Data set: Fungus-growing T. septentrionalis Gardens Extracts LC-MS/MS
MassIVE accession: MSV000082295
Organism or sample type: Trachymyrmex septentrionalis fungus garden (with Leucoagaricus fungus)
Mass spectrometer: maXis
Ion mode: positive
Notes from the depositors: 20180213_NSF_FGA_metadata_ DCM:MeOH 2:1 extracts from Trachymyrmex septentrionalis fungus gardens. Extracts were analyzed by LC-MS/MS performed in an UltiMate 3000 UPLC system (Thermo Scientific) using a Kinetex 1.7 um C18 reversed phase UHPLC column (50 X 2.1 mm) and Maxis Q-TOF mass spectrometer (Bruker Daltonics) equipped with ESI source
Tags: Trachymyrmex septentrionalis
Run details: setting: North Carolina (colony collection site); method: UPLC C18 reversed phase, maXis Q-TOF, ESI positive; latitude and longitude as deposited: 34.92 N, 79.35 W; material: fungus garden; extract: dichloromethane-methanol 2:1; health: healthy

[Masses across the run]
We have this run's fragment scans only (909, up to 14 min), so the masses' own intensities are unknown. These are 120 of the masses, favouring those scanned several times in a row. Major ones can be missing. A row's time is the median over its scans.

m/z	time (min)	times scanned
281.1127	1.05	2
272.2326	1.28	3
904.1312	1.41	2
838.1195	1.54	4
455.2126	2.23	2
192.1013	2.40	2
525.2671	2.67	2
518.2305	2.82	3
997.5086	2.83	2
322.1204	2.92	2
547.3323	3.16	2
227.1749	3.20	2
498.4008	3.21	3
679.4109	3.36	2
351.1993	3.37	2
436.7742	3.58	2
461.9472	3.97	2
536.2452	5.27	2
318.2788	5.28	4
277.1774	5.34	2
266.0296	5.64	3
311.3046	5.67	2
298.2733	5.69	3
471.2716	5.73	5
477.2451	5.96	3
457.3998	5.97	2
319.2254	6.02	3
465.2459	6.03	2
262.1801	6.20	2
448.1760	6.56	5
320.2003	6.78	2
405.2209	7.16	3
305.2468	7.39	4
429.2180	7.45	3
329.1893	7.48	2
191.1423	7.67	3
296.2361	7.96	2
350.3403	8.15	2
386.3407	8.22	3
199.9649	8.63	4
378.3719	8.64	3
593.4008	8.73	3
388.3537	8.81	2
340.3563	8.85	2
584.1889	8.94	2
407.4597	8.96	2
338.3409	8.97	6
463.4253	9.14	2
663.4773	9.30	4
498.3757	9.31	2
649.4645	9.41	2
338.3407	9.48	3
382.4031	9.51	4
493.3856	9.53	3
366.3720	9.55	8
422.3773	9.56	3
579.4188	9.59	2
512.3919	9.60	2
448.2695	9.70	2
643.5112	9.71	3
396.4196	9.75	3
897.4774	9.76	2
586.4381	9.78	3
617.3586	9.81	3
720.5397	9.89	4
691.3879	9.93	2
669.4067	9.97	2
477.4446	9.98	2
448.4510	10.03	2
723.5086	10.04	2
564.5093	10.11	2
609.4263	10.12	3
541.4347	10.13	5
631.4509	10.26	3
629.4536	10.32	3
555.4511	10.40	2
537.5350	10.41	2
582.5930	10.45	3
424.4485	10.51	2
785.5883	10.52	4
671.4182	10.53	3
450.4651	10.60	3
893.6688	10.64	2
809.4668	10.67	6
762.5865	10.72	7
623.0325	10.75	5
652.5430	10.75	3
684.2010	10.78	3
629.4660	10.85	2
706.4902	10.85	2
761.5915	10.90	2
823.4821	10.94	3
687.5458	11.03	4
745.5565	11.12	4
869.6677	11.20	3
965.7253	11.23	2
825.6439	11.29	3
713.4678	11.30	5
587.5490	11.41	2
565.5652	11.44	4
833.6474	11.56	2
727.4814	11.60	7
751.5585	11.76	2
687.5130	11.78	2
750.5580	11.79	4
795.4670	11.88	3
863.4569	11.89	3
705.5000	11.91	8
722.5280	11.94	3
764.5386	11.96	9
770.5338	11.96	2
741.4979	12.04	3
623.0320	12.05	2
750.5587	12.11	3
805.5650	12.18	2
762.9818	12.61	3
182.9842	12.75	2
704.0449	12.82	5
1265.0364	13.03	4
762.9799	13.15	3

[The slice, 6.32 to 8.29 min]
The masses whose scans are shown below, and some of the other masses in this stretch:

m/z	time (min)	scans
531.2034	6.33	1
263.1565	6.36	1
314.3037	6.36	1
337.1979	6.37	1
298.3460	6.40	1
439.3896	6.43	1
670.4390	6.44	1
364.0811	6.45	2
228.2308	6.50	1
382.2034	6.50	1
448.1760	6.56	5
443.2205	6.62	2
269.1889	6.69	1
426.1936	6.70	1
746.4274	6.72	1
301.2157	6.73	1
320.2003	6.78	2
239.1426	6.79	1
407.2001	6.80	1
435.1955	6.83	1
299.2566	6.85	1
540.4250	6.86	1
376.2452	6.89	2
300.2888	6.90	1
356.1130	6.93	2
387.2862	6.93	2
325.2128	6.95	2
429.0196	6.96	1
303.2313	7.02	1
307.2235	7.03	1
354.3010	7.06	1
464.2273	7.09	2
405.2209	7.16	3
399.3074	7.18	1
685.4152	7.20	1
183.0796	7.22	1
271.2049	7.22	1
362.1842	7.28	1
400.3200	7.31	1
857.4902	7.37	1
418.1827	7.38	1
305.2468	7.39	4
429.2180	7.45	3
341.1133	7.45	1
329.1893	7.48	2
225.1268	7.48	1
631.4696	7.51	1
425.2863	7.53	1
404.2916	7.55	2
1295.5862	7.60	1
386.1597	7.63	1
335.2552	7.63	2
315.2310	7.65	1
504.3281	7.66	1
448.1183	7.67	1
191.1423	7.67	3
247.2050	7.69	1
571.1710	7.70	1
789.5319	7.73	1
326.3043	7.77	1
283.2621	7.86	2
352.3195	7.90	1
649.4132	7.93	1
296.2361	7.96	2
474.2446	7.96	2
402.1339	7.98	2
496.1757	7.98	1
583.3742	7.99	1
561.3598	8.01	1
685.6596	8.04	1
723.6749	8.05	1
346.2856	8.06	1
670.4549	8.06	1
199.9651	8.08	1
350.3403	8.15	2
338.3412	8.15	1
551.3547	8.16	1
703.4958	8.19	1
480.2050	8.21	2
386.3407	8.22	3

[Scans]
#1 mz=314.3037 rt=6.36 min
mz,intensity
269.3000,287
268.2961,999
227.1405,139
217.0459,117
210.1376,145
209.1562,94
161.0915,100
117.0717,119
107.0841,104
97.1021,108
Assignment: Fragments with one fitting formula: 97.1021 C7H13+. Formula: undetermined. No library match.

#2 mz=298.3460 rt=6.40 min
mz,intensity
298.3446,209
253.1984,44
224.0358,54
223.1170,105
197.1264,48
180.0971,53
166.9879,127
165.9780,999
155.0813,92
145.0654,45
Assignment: Ion formula probably C20H44N+. Much of the strong signal is not assigned to this ion.

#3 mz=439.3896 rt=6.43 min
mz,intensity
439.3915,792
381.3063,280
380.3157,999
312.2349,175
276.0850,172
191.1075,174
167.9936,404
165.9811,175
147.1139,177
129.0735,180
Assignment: Losses from the precursor: C3H9N to 380.3157. Formula: undetermined. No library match.

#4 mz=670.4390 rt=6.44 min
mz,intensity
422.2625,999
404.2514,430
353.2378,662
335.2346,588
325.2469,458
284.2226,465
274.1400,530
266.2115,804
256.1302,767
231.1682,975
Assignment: Tentatively Stephensiolide I, CCCCCCCCCCCC(=O)NC1C(=O)NC(CO)C(=O)NC(CO)C(=O)NC(C(C)C)C(=O)NC(C(C)CC)C(=O)OC1C or a related isomer (C33H59N5O9, [M+H]+). Confidence 0.51. Class: Peptidomimetics.
Candidates for C33H59N5O9 [M+H]+, with the chance of each:
- Stephensiolide I, CCCCCCCCCCCC(=O)NC1C(=O)NC(CO)C(=O)NC(CO)C(=O)NC(C(C)C)C(=O)NC(C(C)CC)C(=O)OC1C, p=26%
- not listed, p=74%
Peak formulas, by exact mass:
- m/z 404.2514 C17H34N5O6+
- m/z 353.2378 C14H33N4O6+
- m/z 284.2226 C16H30NO3+
- m/z 274.1400 C11H20N3O5+
- m/z 266.2115 C16H28NO2+
- m/z 256.1302 C11H18N3O4+

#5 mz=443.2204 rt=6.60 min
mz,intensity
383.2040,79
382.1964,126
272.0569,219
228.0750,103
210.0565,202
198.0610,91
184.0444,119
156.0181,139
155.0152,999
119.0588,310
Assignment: Ion formula probably C21H35N2O6S+. Confidence 0.57.
Candidates for C21H34N2O6S [M+H]+, with the chance of each:
- Cc1ccc(S(=O)(=O)NC(CC(C)C)C(=O)N2CCOCCOCCOCC2)cc1, p=34%
- CCC(C)C(NS(=O)(=O)c1ccc(C)cc1)C(=O)N1CCOCCOCCOCC1, p=3%
- not listed, p=63%
Peak formulas, by exact mass:
- m/z 272.0569 C11H14NO5S+ loss of C10H21NO
- m/z 228.0750 C9H12N2O5+•
- m/z 210.0565 C13H8NO2+
- m/z 155.0152 C7H7O2S+

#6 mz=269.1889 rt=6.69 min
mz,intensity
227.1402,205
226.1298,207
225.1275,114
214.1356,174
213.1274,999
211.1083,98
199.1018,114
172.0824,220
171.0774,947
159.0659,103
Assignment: Losses from the precursor: C4H8 to 213.1274. Formula: undetermined. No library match.

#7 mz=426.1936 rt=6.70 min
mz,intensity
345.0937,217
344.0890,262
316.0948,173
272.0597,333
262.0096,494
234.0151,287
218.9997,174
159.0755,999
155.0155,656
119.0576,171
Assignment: Formula: undetermined. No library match.

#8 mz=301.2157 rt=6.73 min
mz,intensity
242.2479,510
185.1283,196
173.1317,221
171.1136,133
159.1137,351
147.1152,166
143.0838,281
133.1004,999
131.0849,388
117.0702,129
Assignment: Ion formula C20H29O2+; adduct and structure open.

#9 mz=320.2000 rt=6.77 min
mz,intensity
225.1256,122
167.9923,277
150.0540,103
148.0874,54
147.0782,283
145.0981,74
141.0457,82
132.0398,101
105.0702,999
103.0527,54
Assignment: Ion formula probably C22H26NO+. This scan alone may not settle the call. Confidence 0.71.
Peak formulas, by exact mass:
- m/z 105.0702 C8H9+

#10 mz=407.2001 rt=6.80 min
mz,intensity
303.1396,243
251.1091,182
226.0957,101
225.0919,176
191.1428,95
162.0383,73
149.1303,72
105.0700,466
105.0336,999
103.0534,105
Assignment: Fragments with one fitting formula: 105.0700 C8H9+. Formula: undetermined. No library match.

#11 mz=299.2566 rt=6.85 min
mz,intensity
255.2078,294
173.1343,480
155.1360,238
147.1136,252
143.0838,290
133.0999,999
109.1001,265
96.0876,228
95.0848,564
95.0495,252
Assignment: Ion formula probably C18H35O3+. Much of the strong signal is not assigned to this ion.

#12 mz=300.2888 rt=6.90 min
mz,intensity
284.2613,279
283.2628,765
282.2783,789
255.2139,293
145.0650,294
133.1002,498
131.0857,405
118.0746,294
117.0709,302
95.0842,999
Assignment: Ion formula C18H38NO2+; adduct and structure open.

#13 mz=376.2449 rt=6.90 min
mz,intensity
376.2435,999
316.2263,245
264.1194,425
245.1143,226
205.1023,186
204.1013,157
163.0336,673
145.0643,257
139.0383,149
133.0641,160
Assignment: Losses from the precursor: C2H4O2 to 316.2263. Formula: undetermined. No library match.

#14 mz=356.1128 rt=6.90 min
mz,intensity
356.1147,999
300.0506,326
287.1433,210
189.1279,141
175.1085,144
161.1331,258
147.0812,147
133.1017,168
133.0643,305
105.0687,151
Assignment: Losses from the precursor: C4H8 to 300.0506. Fragments with one fitting formula: 161.1331 C12H17+, 133.1017 C10H13+. Formula: undetermined. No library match.

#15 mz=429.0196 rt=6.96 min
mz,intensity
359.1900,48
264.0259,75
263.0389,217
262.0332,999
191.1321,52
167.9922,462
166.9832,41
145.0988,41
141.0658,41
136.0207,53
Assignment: Candidate ion formulas, none certain: C10H15N4O11P2+ 0.37. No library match.

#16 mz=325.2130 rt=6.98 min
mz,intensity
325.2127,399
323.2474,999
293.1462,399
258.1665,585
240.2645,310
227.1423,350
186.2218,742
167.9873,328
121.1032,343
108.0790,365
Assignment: Ion formula C20H30NaO2+; adduct and structure open. Another ion of the same compound would help confirm this. Much of the strong signal is not assigned to this ion.

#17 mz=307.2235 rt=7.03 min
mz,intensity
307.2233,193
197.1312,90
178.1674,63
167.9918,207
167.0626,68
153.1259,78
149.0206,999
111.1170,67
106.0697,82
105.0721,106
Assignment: Fragments with one fitting formula: 111.1170 C8H15+. Formula: undetermined. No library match.

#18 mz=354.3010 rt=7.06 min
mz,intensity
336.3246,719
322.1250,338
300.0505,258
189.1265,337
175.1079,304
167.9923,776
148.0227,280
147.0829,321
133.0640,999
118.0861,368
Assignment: Ion formula probably C21H40NO3+. Much of the strong signal is not assigned to this ion.

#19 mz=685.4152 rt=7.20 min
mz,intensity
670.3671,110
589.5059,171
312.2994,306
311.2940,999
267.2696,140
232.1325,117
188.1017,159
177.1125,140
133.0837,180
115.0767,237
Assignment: Fragments with one fitting formula: 115.0767 C6H11O2+. Formula: undetermined. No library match.

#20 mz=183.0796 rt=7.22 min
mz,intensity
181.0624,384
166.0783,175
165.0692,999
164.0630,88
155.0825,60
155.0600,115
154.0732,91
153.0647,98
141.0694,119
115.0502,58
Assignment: Ion formula probably C13H11O+. The call may need more than this one scan. Confidence 0.67.
Peak formulas, by exact mass:
- m/z 166.0783 C13H10+•
- m/z 165.0692 C13H9+ loss of H2O
- m/z 141.0694 C11H9+ loss of C2H2O

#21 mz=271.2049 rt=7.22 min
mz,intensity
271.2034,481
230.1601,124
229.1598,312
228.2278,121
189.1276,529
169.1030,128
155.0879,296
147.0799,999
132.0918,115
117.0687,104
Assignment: Ion formula probably C19H27O+. Confidence 0.80.
Candidates for C19H26O [M+H]+, with the chance of each:
- 4b,8,8-trimethyl-2-propan-2-yl-6,7-dihydro-5H-fluoren-3-ol, CC(C)c1cc2c(cc1O)C1(C)CCCC(C)(C)C1=C2, p=15%
- CC(C)c1cc2c(cc1O)C1=CCCC(C)(C)C1CC2, p=6%
- 4b,8,8-trimethyl-2-propan-2-yl-6,7-dihydro-5H-fluoren-1-ol, CC(C)c1ccc2c(c1O)C=C1C(C)(C)CCCC12C, p=6%
- not listed, p=73%
Peak formulas, by exact mass:
- m/z 271.2034 C19H27O+ (precursor)
- m/z 229.1598 C16H21O+ loss of C3H6
- m/z 189.1276 C13H17O+ loss of C6H10
- m/z 147.0799 C10H11O+ loss of C9H16
- m/z 117.0687 C9H9+ loss of C10H18O

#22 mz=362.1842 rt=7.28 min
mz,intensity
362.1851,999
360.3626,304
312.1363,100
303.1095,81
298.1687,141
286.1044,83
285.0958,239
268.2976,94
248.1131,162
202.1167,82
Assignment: Losses from the precursor: C3H9N to 303.1095, CH2O2 + H2O to 298.1687. Formula: undetermined. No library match.

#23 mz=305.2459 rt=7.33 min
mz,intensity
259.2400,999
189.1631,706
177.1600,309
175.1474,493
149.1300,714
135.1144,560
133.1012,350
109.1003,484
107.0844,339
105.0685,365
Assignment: Ion formula C20H33O2+; adduct and structure open.

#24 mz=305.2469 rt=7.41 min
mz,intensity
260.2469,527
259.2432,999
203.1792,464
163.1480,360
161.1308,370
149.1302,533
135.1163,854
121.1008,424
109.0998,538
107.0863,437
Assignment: Ion formula C20H33O2+; adduct and structure open. Confidence 1.00.
Peak formulas, by exact mass:
- m/z 259.2432 C19H31+ loss of CH2O2
- m/z 203.1792 C15H23+ loss of C5H10O2
- m/z 163.1480 C12H19+ loss of C8H14O2
- m/z 135.1163 C10H15+ loss of C10H18O2
- m/z 121.1008 C9H13+ loss of C11H20O2
- m/z 107.0863 C8H11+ loss of C12H22O2

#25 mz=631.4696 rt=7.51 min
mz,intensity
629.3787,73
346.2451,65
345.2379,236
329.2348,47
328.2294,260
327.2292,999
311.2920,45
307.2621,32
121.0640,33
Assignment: Ion formula probably C40H64NaO4+. Confidence 0.72.
Peak formulas, by exact mass:
- m/z 345.2379 C20H34NaO3+
- m/z 327.2292 C20H32NaO2+

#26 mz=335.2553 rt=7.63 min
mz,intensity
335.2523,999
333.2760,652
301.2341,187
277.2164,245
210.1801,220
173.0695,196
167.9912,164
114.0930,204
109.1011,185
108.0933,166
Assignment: Fragments with one fitting formula: 109.1011 C8H13+. Formula: undetermined. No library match.

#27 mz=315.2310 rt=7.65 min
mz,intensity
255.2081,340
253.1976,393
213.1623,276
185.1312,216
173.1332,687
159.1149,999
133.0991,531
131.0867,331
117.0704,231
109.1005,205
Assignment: Ion formula probably C21H31O2+. Much of the strong signal is not assigned to this ion.

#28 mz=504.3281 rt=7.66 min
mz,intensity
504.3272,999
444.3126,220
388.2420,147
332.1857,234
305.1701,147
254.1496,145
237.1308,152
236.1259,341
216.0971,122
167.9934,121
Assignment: Formula: undetermined. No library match.

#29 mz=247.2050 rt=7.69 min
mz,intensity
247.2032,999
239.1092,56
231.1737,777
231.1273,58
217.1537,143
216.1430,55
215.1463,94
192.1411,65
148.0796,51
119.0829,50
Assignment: Candidate ion formulas, none certain: C17H27O+ 0.08. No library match.

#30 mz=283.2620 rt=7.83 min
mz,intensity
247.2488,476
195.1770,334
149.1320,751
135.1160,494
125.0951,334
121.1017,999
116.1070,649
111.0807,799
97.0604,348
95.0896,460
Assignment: Ion formula C18H35O2+; adduct and structure open. Much of the strong signal is not assigned to this ion.

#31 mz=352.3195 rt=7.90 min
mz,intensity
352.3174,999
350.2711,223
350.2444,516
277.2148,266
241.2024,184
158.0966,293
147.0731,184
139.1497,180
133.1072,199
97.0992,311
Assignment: Formula: undetermined. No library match.

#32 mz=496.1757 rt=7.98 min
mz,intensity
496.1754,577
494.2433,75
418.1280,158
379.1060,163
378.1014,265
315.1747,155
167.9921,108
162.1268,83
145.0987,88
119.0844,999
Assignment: Losses from the precursor: C6H6 to 418.1280. Formula: undetermined. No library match.

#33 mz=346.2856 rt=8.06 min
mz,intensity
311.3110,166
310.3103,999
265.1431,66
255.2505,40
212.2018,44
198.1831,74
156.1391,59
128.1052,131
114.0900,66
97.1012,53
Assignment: Losses from the precursor: HCl to 310.3103. Fragments with one fitting formula: 156.1391 C9H18NO+, 97.1012 C7H13+. Formula: undetermined. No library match.

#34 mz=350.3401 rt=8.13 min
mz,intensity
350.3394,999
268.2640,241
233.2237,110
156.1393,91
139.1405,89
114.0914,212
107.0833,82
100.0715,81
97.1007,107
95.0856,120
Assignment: Fragments with one fitting formula: 156.1393 C9H18NO+, 97.1007 C7H13+, 95.0856 C7H11+. Candidate ion formulas, none certain: C23H44NO+ 0.40. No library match.

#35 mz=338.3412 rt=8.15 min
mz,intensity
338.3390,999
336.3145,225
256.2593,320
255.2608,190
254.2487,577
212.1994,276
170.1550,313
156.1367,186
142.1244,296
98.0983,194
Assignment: Ion formula probably C22H44NO+. Much of the strong signal is not assigned to this ion.

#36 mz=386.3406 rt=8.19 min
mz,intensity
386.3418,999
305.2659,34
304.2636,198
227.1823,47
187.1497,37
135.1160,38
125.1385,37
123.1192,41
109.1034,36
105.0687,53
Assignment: Ion formula C26H44NO+; adduct and structure open. This scan alone may not settle the call.

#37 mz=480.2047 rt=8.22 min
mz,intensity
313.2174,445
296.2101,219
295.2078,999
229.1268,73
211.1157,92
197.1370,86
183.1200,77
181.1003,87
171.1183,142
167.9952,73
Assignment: Ion formula probably C25H38NO2S3+. Confidence 0.58.
Peak formulas, by exact mass:
- m/z 313.2174 C18H33O2S+ loss of C7H5NS2
- m/z 295.2078 C18H31OS+ loss of C7H7NOS2
- m/z 229.1268 C12H21O2S+
- m/z 211.1157 C12H19OS+
- m/z 197.1370 C12H21S+
- m/z 183.1200 C11H19S+
- m/z 181.1003 C14H13+
- m/z 171.1183 C13H15+

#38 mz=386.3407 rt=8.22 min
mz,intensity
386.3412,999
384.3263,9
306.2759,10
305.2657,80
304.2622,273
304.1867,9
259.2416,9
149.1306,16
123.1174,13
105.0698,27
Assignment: Likely formula C26H43NO ([M+H]+, ion C26H44NO+). Confidence 0.90.
Candidates for C26H43NO [M+H]+, with the chance of each:
- CC1CCC2C(CCC3C2CCC2(C)C(C(=O)NC4CCCCC4)CCC32)C1, p=5%
- CCC1(C)CC=C2C(CCC3C(C)(C(=O)NC4CCCCC4)CCCC23C)C1 (in silico), p=5%
- C=C1CCC2C(CC)(CCC3C(C)(C(=O)NC4CCCCC4)CCCC23C)C1, p=3%
- not listed, p=87%
Peak formulas, by exact mass:
- m/z 386.3412 C26H44NO+ (precursor)
- m/z 304.2622 C20H34NO+ loss of C6H10
- m/z 123.1174 C9H15+
- m/z 105.0698 C8H9+

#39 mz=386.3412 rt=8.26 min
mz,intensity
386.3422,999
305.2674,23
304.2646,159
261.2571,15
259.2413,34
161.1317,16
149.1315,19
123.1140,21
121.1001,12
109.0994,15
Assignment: Ion formula C26H44NO+; adduct and structure open. Confidence 0.91.
Candidates for C26H43NO [M+H]+, with the chance of each:
- C=C1CCC2C(CC)(CCC3C(C)(C(=O)NC4CCCCC4)CCCC23C)C1, p=20%
- C=CC1(C)CCC2C(CCC3C(C)(C(=O)NC4CCCCC4)CCCC23C)C1, p=6%
- CC1CCC2C(CCC3C2CCC2(C)C(C(=O)NC4CCCCC4)CCC32)C1, p=3%
- CC(C)CCCC(C)C1CCC2C3CNC4=CC(=O)CCC4(C)C3CCC12C, p=3%
- not listed, p=68%
Peak formulas, by exact mass:
- m/z 386.3422 C26H44NO+ (precursor)
- m/z 304.2646 C20H34NO+ loss of C6H10
- m/z 261.2571 C19H33+ loss of C7H11NO
- m/z 259.2413 C19H31+ loss of C7H13NO
- m/z 161.1317 C12H17+
- m/z 149.1315 C11H17+
- m/z 121.1001 C9H13+

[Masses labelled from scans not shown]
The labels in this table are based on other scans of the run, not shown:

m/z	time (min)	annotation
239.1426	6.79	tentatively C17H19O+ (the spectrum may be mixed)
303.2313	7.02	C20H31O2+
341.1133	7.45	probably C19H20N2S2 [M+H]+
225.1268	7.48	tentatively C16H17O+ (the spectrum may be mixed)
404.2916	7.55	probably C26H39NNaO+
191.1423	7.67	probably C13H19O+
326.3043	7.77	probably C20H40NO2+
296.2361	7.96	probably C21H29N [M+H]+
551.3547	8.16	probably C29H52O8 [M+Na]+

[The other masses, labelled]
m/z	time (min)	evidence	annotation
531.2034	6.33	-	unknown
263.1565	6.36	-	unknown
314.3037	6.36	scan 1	unknown
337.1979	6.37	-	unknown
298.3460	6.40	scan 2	tentatively C20H44N+ (the spectrum may be mixed)
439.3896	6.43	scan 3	unknown
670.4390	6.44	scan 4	tentatively Stephensiolide I or an isomer, C33H59N5O9 [M+H]+
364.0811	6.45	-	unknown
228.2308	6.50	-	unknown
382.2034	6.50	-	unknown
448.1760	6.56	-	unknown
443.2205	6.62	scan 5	tentatively C21H35N2O6S+
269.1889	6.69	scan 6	unknown
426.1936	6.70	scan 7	unknown
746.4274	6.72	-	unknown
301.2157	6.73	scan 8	probably C20H29O2+
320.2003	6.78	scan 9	tentatively C22H26NO+
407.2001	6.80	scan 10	unknown
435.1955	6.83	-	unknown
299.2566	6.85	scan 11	tentatively C18H35O3+ (the spectrum may be mixed)
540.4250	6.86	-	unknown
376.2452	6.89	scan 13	unknown
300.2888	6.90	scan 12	probably C18H38NO2+
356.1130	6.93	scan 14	unknown
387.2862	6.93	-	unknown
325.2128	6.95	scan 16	probably C20H30NaO2+ (the spectrum may be mixed)
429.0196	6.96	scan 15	unknown
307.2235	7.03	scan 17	unknown
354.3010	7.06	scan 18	tentatively C21H40NO3+ (the spectrum may be mixed)
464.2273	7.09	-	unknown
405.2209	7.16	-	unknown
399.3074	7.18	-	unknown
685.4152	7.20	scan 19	unknown
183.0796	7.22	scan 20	tentatively C13H11O+
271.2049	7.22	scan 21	tentatively C19H27O+
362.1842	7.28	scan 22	unknown
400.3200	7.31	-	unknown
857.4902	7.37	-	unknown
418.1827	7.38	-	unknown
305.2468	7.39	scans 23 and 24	probably C20H33O2+
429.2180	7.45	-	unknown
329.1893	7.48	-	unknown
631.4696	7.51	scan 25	tentatively C40H64NaO4+
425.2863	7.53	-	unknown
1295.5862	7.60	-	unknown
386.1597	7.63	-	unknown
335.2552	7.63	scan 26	unknown
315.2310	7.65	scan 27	tentatively C21H31O2+ (the spectrum may be mixed)
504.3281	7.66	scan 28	unknown
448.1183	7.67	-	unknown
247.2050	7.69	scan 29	unknown
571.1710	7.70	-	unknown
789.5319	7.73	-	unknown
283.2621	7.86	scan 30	probably C18H35O2+ (the spectrum may be mixed)
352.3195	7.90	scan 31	unknown
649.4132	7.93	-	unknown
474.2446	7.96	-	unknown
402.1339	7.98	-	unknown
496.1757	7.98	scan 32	unknown
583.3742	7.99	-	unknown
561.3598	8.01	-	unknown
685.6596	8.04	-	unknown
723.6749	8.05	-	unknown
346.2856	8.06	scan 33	unknown
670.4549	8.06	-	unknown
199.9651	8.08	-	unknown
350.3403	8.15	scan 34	unknown
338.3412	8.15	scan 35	tentatively C22H44NO+ (the spectrum may be mixed)
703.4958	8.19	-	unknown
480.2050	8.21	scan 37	tentatively C25H38NO2S3+
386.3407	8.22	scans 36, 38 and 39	probably C26H43NO [M+H]+